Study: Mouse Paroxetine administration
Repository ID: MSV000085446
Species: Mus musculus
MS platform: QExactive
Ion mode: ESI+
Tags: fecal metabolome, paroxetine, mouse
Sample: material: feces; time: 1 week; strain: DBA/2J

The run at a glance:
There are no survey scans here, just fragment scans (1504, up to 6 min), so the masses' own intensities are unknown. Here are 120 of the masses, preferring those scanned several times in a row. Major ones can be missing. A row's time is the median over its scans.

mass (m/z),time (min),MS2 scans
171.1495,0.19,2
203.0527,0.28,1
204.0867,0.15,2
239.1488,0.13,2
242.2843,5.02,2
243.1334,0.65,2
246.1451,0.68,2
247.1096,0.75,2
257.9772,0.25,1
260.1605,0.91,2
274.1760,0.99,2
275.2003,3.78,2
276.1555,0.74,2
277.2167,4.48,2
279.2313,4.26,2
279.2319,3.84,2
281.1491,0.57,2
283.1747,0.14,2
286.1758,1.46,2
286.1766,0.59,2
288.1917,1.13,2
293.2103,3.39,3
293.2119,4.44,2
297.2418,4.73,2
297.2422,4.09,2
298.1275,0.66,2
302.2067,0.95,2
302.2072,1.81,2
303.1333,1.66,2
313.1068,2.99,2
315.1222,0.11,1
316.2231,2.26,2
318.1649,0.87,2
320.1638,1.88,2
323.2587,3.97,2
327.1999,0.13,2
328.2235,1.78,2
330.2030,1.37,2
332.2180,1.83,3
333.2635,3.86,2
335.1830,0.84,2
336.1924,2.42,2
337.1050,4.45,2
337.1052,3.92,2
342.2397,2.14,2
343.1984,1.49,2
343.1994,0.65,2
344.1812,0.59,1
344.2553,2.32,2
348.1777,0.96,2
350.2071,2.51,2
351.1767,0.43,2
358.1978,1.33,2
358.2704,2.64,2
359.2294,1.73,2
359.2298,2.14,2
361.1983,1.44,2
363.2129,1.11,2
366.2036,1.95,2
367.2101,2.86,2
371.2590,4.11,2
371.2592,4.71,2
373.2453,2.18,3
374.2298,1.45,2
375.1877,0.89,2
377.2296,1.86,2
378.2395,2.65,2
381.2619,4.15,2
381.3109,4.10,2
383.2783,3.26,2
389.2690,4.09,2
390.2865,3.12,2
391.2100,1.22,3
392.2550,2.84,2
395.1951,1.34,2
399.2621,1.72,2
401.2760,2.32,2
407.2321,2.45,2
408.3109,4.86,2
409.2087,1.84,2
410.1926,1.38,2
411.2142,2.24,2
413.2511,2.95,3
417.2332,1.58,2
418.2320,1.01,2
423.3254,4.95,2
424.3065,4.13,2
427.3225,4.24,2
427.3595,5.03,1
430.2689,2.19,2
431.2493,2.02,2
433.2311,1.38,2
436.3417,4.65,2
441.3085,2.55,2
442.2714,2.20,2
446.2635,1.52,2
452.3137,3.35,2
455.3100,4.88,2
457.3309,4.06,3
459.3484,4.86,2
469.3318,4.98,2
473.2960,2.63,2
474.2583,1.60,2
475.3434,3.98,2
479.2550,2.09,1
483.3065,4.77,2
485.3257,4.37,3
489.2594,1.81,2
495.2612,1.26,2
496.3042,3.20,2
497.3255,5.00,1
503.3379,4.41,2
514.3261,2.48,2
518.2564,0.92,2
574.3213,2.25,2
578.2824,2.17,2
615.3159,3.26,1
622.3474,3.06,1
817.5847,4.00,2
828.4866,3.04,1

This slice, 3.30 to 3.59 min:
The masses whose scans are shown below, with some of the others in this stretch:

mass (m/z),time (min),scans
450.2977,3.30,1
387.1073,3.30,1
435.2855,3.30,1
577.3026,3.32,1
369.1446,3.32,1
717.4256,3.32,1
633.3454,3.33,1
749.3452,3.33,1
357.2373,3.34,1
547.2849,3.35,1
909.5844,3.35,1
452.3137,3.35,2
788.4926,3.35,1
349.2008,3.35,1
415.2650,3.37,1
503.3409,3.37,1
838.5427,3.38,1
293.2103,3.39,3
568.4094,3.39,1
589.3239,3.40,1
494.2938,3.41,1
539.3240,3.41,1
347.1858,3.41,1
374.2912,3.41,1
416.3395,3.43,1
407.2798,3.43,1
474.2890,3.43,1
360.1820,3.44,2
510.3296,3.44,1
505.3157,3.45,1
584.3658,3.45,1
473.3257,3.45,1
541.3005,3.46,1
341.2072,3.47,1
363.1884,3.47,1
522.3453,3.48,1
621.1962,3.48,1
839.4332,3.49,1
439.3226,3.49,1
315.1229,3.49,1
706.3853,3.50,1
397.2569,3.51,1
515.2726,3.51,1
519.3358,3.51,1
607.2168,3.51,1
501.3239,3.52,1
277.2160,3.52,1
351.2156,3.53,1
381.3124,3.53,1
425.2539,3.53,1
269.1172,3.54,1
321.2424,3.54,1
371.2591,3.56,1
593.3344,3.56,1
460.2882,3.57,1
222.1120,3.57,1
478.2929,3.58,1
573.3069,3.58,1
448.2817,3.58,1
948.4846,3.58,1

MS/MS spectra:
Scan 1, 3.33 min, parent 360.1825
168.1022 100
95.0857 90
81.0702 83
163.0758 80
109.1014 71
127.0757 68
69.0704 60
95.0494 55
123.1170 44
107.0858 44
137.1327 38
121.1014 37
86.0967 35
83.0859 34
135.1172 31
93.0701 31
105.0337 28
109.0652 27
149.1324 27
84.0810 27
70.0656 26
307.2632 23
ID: Tentative composition C20H26NO5+. Confidence 0.88. Class: Benzene and substituted derivatives. This scan alone may not settle the call.
Peak assignments: 168.1022: C9H14NO2+ | 163.0758: C10H11O2+ | 149.1324: C11H17+ | 137.1327: C10H17+ | 135.1172: C10H15+ | 127.0757: C7H11O2+ | 123.1170: C9H15+ | 121.1014: C9H13+ | 109.1014: C8H13+ | 109.0652: C7H9O+ | 107.0858: C8H11+ | 105.0337: C7H5O+ | 95.0857: C7H11+ | 95.0494: C6H7O+ | 93.0701: C7H9+ | 83.0859: C6H11+ | 81.0702: C6H9+ | 69.0704: C5H9+

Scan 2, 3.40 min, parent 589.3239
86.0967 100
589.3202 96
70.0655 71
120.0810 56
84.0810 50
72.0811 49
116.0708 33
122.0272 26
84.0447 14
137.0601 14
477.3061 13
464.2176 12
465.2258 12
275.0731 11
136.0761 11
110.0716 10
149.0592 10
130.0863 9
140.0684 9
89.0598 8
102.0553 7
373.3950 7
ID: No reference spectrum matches. No formula scored well. Fragments with one fitting formula: 136.0761 C8H10NO+, 116.0708 C5H10NO2+, 102.0553 C4H8NO2+, 89.0598 C4H9O2+, 86.0967 C5H12N+, 84.0810 C5H10N+, 84.0447 C4H6NO+, 72.0811 C4H10N+, 70.0655 C4H8N+.

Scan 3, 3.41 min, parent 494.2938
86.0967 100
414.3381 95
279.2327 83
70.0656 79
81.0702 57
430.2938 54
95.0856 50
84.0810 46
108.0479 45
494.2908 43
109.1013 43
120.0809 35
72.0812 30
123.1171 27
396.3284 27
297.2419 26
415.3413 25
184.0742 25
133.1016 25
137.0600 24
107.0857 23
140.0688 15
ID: Likely formula C27H43NO5S ([M+H]+, ion C27H44NO5S+). This scan alone may not settle the call. Confidence 0.75.
Peak assignments: 494.2908: C27H44NO5S+ (precursor) | 430.2938: C26H40NO4+ loss of CH4OS | 414.3381: C27H44NO2+ loss of SO3 | 396.3284: C27H42NO+ loss of H2O4S | 297.2419: C18H33O3+ | 279.2327: C18H31O2+ | 137.0600: C8H9O2+ | 133.1016: C10H13+ | 123.1171: C9H15+ | 109.1013: C8H13+ | 108.0479: C3H10NOS+ | 107.0857: C8H11+ | 95.0856: C7H11+ | 86.0967: C5H12N+ | 84.0810: C5H10N+ | 81.0702: C6H9+ | 72.0812: C4H10N+ | 70.0656: C4H8N+

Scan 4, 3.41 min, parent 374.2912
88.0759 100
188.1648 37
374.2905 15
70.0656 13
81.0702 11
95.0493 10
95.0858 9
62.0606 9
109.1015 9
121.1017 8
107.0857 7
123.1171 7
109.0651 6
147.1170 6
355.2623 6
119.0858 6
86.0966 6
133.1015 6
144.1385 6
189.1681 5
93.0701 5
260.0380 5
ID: Tentative composition C20H40NO5+. The call may need more than this one scan. Confidence 0.55.
Peak assignments: 374.2905: C20H40NO5+ (precursor) | 188.1648: C10H22NO2+ | 147.1170: C11H15+ | 133.1015: C10H13+ | 123.1171: C9H15+ | 121.1017: C9H13+ | 119.0858: C9H11+ | 109.1015: C8H13+ | 109.0651: C7H9O+ | 107.0857: C8H11+ | 95.0858: C7H11+ | 95.0493: C6H7O+ | 93.0701: C7H9+ | 81.0702: C6H9+

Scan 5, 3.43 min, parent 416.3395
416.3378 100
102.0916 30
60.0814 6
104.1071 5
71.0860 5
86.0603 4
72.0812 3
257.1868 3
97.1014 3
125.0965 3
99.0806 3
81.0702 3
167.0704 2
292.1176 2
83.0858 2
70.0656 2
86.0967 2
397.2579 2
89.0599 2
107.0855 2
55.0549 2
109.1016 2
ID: Tentative composition C23H46NO5+. This scan alone may not settle the call. Confidence 0.68.
Peak assignments: 416.3378: C23H46NO5+ (precursor) | 167.0704: C9H11O3+ | 125.0965: C8H13O+ | 109.1016: C8H13+ | 107.0855: C8H11+ | 104.1071: C5H14NO+ | 102.0916: C5H12NO+ | 99.0806: C6H11O+ | 97.1014: C7H13+ | 86.0967: C5H12N+ | 86.0603: C4H8NO+ | 83.0858: C6H11+ | 81.0702: C6H9+ | 72.0812: C4H10N+ | 71.0860: C5H11+ | 70.0656: C4H8N+ | 60.0814: C3H10N+ | 55.0549: C4H7+

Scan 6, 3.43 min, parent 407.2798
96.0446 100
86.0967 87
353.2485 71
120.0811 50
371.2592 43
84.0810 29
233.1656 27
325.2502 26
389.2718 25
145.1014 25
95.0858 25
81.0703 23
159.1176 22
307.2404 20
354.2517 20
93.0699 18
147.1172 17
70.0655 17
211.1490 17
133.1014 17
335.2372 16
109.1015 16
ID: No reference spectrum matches. No formula scored well. Losses from the precursor: 2 H2O to 371.2592, 3 H2O to 353.2485. Fragments with one fitting formula: 159.1176 C12H15+, 147.1172 C11H15+, 145.1014 C11H13+, 133.1014 C10H13+, 109.1015 C8H13+, 95.0858 C7H11+, 93.0699 C7H9+, 86.0967 C5H12N+, 84.0810 C5H10N+, 81.0703 C6H9+, 70.0655 C4H8N+.

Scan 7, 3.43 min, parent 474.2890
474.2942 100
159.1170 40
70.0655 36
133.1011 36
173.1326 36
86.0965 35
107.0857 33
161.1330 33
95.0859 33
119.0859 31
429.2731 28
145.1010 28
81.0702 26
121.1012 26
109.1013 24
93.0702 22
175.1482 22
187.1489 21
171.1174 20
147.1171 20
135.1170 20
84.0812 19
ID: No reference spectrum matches. Formula candidates: C24H44NO6S+, score 0.49. Fragments with one fitting formula: 173.1326 C13H17+, 171.1174 C13H15+, 161.1330 C12H17+, 159.1170 C12H15+, 147.1171 C11H15+, 145.1010 C11H13+, 135.1170 C10H15+, 133.1011 C10H13+, 121.1012 C9H13+, 119.0859 C9H11+, 109.1013 C8H13+, 107.0857 C8H11+, 95.0859 C7H11+, 93.0702 C7H9+, 86.0965 C5H12N+, 84.0812 C5H10N+, 81.0702 C6H9+, 70.0655 C4H8N+.

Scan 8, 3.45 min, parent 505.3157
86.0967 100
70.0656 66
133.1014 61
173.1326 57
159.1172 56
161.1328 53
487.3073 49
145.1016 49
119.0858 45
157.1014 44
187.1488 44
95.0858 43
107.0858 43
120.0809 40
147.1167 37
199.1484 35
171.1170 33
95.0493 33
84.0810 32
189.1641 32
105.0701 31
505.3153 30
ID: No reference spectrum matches. No formula scored well. Losses from the precursor: H2O to 487.3073. Fragments with one fitting formula: 173.1326 C13H17+, 171.1170 C13H15+, 161.1328 C12H17+, 159.1172 C12H15+, 157.1014 C12H13+, 147.1167 C11H15+, 145.1016 C11H13+, 133.1014 C10H13+, 119.0858 C9H11+, 107.0858 C8H11+, 105.0701 C8H9+, 95.0858 C7H11+, 86.0967 C5H12N+, 84.0810 C5H10N+, 70.0656 C4H8N+.

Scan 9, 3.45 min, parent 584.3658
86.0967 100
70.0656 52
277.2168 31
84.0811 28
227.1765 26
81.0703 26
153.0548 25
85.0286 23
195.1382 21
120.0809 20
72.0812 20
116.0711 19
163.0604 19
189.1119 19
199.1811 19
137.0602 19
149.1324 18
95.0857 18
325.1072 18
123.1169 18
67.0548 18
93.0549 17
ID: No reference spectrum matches. No formula scored well. Fragments with one fitting formula: 149.1324 C11H17+, 123.1169 C9H15+, 116.0711 C5H10NO2+, 95.0857 C7H11+, 93.0549 C3H9O3+, 86.0967 C5H12N+, 85.0286 C4H5O2+, 84.0811 C5H10N+, 81.0703 C6H9+, 72.0812 C4H10N+, 70.0656 C4H8N+, 67.0548 C5H7+.

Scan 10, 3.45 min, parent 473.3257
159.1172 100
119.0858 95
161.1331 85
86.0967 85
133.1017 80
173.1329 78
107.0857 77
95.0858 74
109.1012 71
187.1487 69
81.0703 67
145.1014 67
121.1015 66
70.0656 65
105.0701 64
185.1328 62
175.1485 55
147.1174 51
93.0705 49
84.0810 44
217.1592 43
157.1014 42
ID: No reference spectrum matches. No formula scored well. Fragments with one fitting formula: 173.1329 C13H17+, 161.1331 C12H17+, 159.1172 C12H15+, 157.1014 C12H13+, 147.1174 C11H15+, 145.1014 C11H13+, 133.1017 C10H13+, 121.1015 C9H13+, 119.0858 C9H11+, 109.1012 C8H13+, 107.0857 C8H11+, 105.0701 C8H9+, 95.0858 C7H11+, 93.0705 C7H9+, 86.0967 C5H12N+, 84.0810 C5H10N+, 81.0703 C6H9+, 70.0656 C4H8N+.

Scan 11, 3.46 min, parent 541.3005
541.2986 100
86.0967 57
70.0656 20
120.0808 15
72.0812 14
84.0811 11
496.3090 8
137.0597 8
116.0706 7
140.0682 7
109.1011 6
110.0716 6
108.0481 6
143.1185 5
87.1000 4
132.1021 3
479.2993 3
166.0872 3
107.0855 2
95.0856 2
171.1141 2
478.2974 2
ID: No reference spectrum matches. No formula scored well. Fragments with one fitting formula: 143.1185 C7H15N2O+, 116.0706 C5H10NO2+, 109.1011 C8H13+, 86.0967 C5H12N+, 84.0811 C5H10N+, 72.0812 C4H10N+, 70.0656 C4H8N+.

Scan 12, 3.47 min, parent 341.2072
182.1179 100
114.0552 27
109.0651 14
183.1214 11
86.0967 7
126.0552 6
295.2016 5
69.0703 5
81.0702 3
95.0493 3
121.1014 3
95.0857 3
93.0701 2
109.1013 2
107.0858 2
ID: Likely formula C17H28N2O5 ([M+H]+, ion C17H29N2O5+). Confidence 0.84. Class: Carboxylic acids and derivatives. This scan alone may not settle the call.
Peak assignments: 295.2016: C16H27N2O3+ loss of CH2O2 | 182.1179: C10H16NO2+ | 126.0552: C6H8NO2+ | 114.0552: C5H8NO2+ | 109.0651: C7H9O+ | 86.0967: C5H12N+ | 69.0703: C5H9+

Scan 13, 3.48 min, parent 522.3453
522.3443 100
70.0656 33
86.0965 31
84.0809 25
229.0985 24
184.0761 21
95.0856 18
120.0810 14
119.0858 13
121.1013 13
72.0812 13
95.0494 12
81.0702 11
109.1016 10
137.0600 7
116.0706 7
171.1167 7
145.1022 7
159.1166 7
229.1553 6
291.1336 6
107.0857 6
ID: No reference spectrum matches. No formula scored well. Fragments with one fitting formula: 171.1167 C13H15+, 159.1166 C12H15+, 145.1022 C11H13+, 121.1013 C9H13+, 119.0858 C9H11+, 116.0706 C5H10NO2+, 109.1016 C8H13+, 107.0857 C8H11+, 95.0856 C7H11+, 86.0965 C5H12N+, 84.0809 C5H10N+, 81.0702 C6H9+, 72.0812 C4H10N+, 70.0656 C4H8N+.

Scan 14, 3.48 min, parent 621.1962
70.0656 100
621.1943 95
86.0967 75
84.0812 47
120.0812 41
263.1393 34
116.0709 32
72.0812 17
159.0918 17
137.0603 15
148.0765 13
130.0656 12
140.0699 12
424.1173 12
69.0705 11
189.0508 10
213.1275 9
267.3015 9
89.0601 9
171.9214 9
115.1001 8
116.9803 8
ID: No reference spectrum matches. Formula candidates: C21H37N2O19+, score 0.14. Fragments with one fitting formula: 159.0918 C10H11N2+, 130.0656 C9H8N+, 116.0709 C5H10NO2+, 89.0601 C4H9O2+, 86.0967 C5H12N+, 84.0812 C5H10N+, 72.0812 C4H10N+, 70.0656 C4H8N+, 69.0705 C5H9+.

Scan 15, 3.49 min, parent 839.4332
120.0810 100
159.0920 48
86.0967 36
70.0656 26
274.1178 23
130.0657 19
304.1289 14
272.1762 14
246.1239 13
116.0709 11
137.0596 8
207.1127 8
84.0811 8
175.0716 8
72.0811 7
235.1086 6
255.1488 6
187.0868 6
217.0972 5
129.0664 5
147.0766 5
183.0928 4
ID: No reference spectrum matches. No formula scored well. Fragments with one fitting formula: 159.0920 C10H11N2+, 130.0657 C9H8N+, 116.0709 C5H10NO2+, 86.0967 C5H12N+, 84.0811 C5H10N+, 72.0811 C4H10N+, 70.0656 C4H8N+.

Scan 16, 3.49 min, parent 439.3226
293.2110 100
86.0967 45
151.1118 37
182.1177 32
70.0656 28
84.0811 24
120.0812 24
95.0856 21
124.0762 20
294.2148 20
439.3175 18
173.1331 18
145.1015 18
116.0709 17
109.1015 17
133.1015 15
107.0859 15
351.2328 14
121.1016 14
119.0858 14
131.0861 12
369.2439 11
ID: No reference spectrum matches. No formula scored well. Fragments with one fitting formula: 173.1331 C13H17+, 145.1015 C11H13+, 133.1015 C10H13+, 131.0861 C10H11+, 124.0762 C7H10NO+, 121.1016 C9H13+, 119.0858 C9H11+, 116.0709 C5H10NO2+, 109.1015 C8H13+, 107.0859 C8H11+, 95.0856 C7H11+, 86.0967 C5H12N+, 84.0811 C5H10N+, 70.0656 C4H8N+.

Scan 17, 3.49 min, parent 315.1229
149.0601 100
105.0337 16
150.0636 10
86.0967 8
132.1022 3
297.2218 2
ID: Tentatively Diethylene glycol dibenzoate, O=C(OCCOCCOC(=O)c1ccccc1)c1ccccc1 (C18H18O5, [M+H]+). Confidence 0.52.
Possible structures for C18H18O5 [M+H]+ (probability): 0.52 Diethylene glycol dibenzoate, O=C(OCCOCCOC(=O)c1ccccc1)c1ccccc1 | 0.48 not listed
Peak assignments: 149.0601: C9H9O2+ | 105.0337: C7H5O+

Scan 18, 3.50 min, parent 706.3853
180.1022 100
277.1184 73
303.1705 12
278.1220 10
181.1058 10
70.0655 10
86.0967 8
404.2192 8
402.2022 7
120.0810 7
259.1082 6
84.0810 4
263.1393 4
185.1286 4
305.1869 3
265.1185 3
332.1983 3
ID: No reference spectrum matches. No formula scored well. Fragments with one fitting formula: 86.0967 C5H12N+, 70.0655 C4H8N+.

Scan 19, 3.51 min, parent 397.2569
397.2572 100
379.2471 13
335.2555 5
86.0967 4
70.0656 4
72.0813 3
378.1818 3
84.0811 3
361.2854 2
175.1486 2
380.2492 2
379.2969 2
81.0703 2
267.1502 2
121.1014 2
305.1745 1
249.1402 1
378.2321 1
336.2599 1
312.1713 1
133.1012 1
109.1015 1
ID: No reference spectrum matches. No formula scored well. Losses from the precursor: H2O to 379.2471. Fragments with one fitting formula: 133.1012 C10H13+, 121.1014 C9H13+, 109.1015 C8H13+, 86.0967 C5H12N+, 84.0811 C5H10N+, 81.0703 C6H9+, 72.0813 C4H10N+, 70.0656 C4H8N+.

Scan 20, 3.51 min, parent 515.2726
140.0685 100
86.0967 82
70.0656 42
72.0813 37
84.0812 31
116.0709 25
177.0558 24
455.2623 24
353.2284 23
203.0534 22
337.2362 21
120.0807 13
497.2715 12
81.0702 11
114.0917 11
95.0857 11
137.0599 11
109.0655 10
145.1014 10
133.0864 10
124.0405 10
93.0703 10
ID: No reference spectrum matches. No formula scored well. Fragments with one fitting formula: 145.1014 C11H13+, 133.0864 C6H13O3+, 116.0709 C5H10NO2+, 114.0917 C6H12NO+, 109.0655 C7H9O+, 95.0857 C7H11+, 93.0703 C7H9+, 86.0967 C5H12N+, 84.0812 C5H10N+, 81.0702 C6H9+, 72.0813 C4H10N+, 70.0656 C4H8N+.

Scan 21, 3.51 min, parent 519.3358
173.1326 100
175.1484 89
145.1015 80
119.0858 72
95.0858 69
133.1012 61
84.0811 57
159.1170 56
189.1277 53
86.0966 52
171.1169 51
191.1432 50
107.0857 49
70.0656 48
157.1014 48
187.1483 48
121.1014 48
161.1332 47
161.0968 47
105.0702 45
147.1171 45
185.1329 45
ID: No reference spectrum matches. No formula scored well. Fragments with one fitting formula: 173.1326 C13H17+, 171.1169 C13H15+, 161.1332 C12H17+, 159.1170 C12H15+, 157.1014 C12H13+, 147.1171 C11H15+, 145.1015 C11H13+, 133.1012 C10H13+, 121.1014 C9H13+, 119.0858 C9H11+, 107.0857 C8H11+, 105.0702 C8H9+, 95.0858 C7H11+, 86.0966 C5H12N+, 84.0811 C5H10N+, 70.0656 C4H8N+.

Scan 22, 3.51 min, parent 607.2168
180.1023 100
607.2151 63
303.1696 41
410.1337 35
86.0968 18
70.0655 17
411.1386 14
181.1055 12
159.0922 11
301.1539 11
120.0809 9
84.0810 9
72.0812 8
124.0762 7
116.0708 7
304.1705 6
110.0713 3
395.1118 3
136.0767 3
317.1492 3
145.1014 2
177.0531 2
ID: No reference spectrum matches. No formula scored well. Fragments with one fitting formula: 159.0922 C10H11N2+, 124.0762 C7H10NO+, 116.0708 C5H10NO2+, 86.0968 C5H12N+, 84.0810 C5H10N+, 72.0812 C4H10N+, 70.0655 C4H8N+.

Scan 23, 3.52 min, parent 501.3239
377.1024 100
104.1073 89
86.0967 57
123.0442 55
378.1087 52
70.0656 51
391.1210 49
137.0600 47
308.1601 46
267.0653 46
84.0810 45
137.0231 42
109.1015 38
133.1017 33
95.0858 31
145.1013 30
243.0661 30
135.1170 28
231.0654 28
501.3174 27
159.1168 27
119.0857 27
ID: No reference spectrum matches. No formula scored well. Fragments with one fitting formula: 159.1168 C12H15+, 145.1013 C11H13+, 135.1170 C10H15+, 133.1017 C10H13+, 119.0857 C9H11+, 109.1015 C8H13+, 104.1073 C5H14NO+, 95.0858 C7H11+, 86.0967 C5H12N+, 84.0810 C5H10N+, 70.0656 C4H8N+.

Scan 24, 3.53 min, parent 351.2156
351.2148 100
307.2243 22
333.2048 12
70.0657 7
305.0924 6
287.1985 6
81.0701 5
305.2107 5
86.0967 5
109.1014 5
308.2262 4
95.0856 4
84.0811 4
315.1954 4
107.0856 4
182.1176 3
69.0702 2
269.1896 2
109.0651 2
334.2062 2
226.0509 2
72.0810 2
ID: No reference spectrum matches. No formula scored well. Losses from the precursor: H2O to 333.2048, 2 H2O to 315.1954, CH2O2 to 305.2107, CH2O2 + H2O to 287.1985. Fragments with one fitting formula: 109.1014 C8H13+, 109.0651 C7H9O+, 107.0856 C8H11+, 95.0856 C7H11+, 86.0967 C5H12N+, 84.0811 C5H10N+, 81.0701 C6H9+, 72.0810 C4H10N+, 70.0657 C4H8N+, 69.0702 C5H9+.

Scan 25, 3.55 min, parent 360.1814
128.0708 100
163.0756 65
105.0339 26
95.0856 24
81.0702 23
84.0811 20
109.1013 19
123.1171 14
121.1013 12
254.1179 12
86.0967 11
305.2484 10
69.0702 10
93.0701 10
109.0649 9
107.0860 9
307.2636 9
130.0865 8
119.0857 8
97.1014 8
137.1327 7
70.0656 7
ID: Tentative composition C20H26NO5+. Confidence 0.53.
Possible structures (probability): 0.14 Di(propylene glycol) dibenzoate, CC(COCC(C)OC(=O)c1ccccc1)OC(=O)c1ccccc1 as [M+NH4]+ | 0.04 CC(C)C12OC1C1OC13C1(C)CCC4=C(CNC4=O)C1CC1OC13C2O as [M+H]+ | 0.82 not listed
Peak assignments: 254.1179: C16H16NO2+ | 163.0756: C10H11O2+ | 137.1327: C10H17+ | 130.0865: C6H12NO2+ | 128.0708: C6H10NO2+ | 123.1171: C9H15+ | 121.1013: C9H13+ | 119.0857: C9H11+ | 109.1013: C8H13+ | 109.0649: C7H9O+ | 107.0860: C8H11+ | 105.0339: C7H5O+ | 97.1014: C7H13+ | 95.0856: C7H11+ | 93.0701: C7H9+ | 86.0967: C5H12N+ | 84.0811: C5H10N+ | 81.0702: C6H9+ | 70.0656: C4H8N+ | 69.0702: C5H9+

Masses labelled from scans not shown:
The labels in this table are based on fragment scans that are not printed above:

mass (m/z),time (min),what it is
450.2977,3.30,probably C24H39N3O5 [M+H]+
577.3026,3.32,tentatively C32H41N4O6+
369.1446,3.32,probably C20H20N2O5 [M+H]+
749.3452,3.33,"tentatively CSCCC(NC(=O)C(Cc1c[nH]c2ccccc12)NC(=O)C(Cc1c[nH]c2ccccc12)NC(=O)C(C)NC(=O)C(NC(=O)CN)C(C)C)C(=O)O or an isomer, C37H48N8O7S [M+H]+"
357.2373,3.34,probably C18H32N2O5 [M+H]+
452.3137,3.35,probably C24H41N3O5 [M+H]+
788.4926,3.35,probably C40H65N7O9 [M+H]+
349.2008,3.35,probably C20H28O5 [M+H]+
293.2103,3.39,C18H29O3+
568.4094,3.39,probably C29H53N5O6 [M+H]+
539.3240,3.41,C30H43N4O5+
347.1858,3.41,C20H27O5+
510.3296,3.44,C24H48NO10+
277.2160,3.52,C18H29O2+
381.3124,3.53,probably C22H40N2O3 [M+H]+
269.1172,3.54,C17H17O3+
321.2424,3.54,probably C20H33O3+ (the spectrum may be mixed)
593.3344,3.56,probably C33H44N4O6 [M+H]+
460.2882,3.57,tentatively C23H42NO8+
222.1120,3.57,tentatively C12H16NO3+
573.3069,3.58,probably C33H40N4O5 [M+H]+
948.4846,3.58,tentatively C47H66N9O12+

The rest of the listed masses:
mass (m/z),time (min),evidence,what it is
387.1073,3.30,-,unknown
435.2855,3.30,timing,probably [M+H-NH3]+ of the molecule that gives 452.3137 (C24H41N3O5)
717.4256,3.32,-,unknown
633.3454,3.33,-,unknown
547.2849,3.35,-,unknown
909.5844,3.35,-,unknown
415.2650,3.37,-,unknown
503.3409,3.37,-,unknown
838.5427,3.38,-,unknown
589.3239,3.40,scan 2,unknown
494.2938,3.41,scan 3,probably C27H43NO5S [M+H]+
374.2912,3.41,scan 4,tentatively C20H40NO5+
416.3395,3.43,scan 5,tentatively C23H46NO5+
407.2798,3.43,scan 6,unknown
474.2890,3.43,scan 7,unknown
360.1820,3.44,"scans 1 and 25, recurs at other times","tentatively C20H26NO5+ (perhaps background, or a peak's tail)"
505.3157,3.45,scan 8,unknown
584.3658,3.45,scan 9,unknown
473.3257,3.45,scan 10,unknown
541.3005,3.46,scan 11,unknown
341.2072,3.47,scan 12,probably C17H28N2O5 [M+H]+
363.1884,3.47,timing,probably [M+Na]+ of the molecule that gives 341.2072 (C17H28N2O5)
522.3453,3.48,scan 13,unknown
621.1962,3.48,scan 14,unknown
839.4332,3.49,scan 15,unknown
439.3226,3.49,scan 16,unknown
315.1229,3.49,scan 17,"tentatively Diethylene glycol dibenzoate, C18H18O5 [M+H]+, usually a lab contaminant"
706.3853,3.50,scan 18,unknown
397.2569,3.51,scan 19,unknown
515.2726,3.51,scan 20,unknown
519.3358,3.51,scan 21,unknown
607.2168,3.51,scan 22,unknown
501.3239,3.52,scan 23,unknown
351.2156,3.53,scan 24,unknown
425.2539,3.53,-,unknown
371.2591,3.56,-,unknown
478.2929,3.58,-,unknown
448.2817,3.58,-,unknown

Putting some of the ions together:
- At 3.35 min, 2 masses probably come from one molecule, C24H41N3O5: 452.3137 [M+H]+ and 435.2855 [M+H-NH3]+.
- At 3.47 min, 2 masses probably come from one molecule, C17H28N2O5: 341.2072 [M+H]+ and 363.1884 [M+Na]+.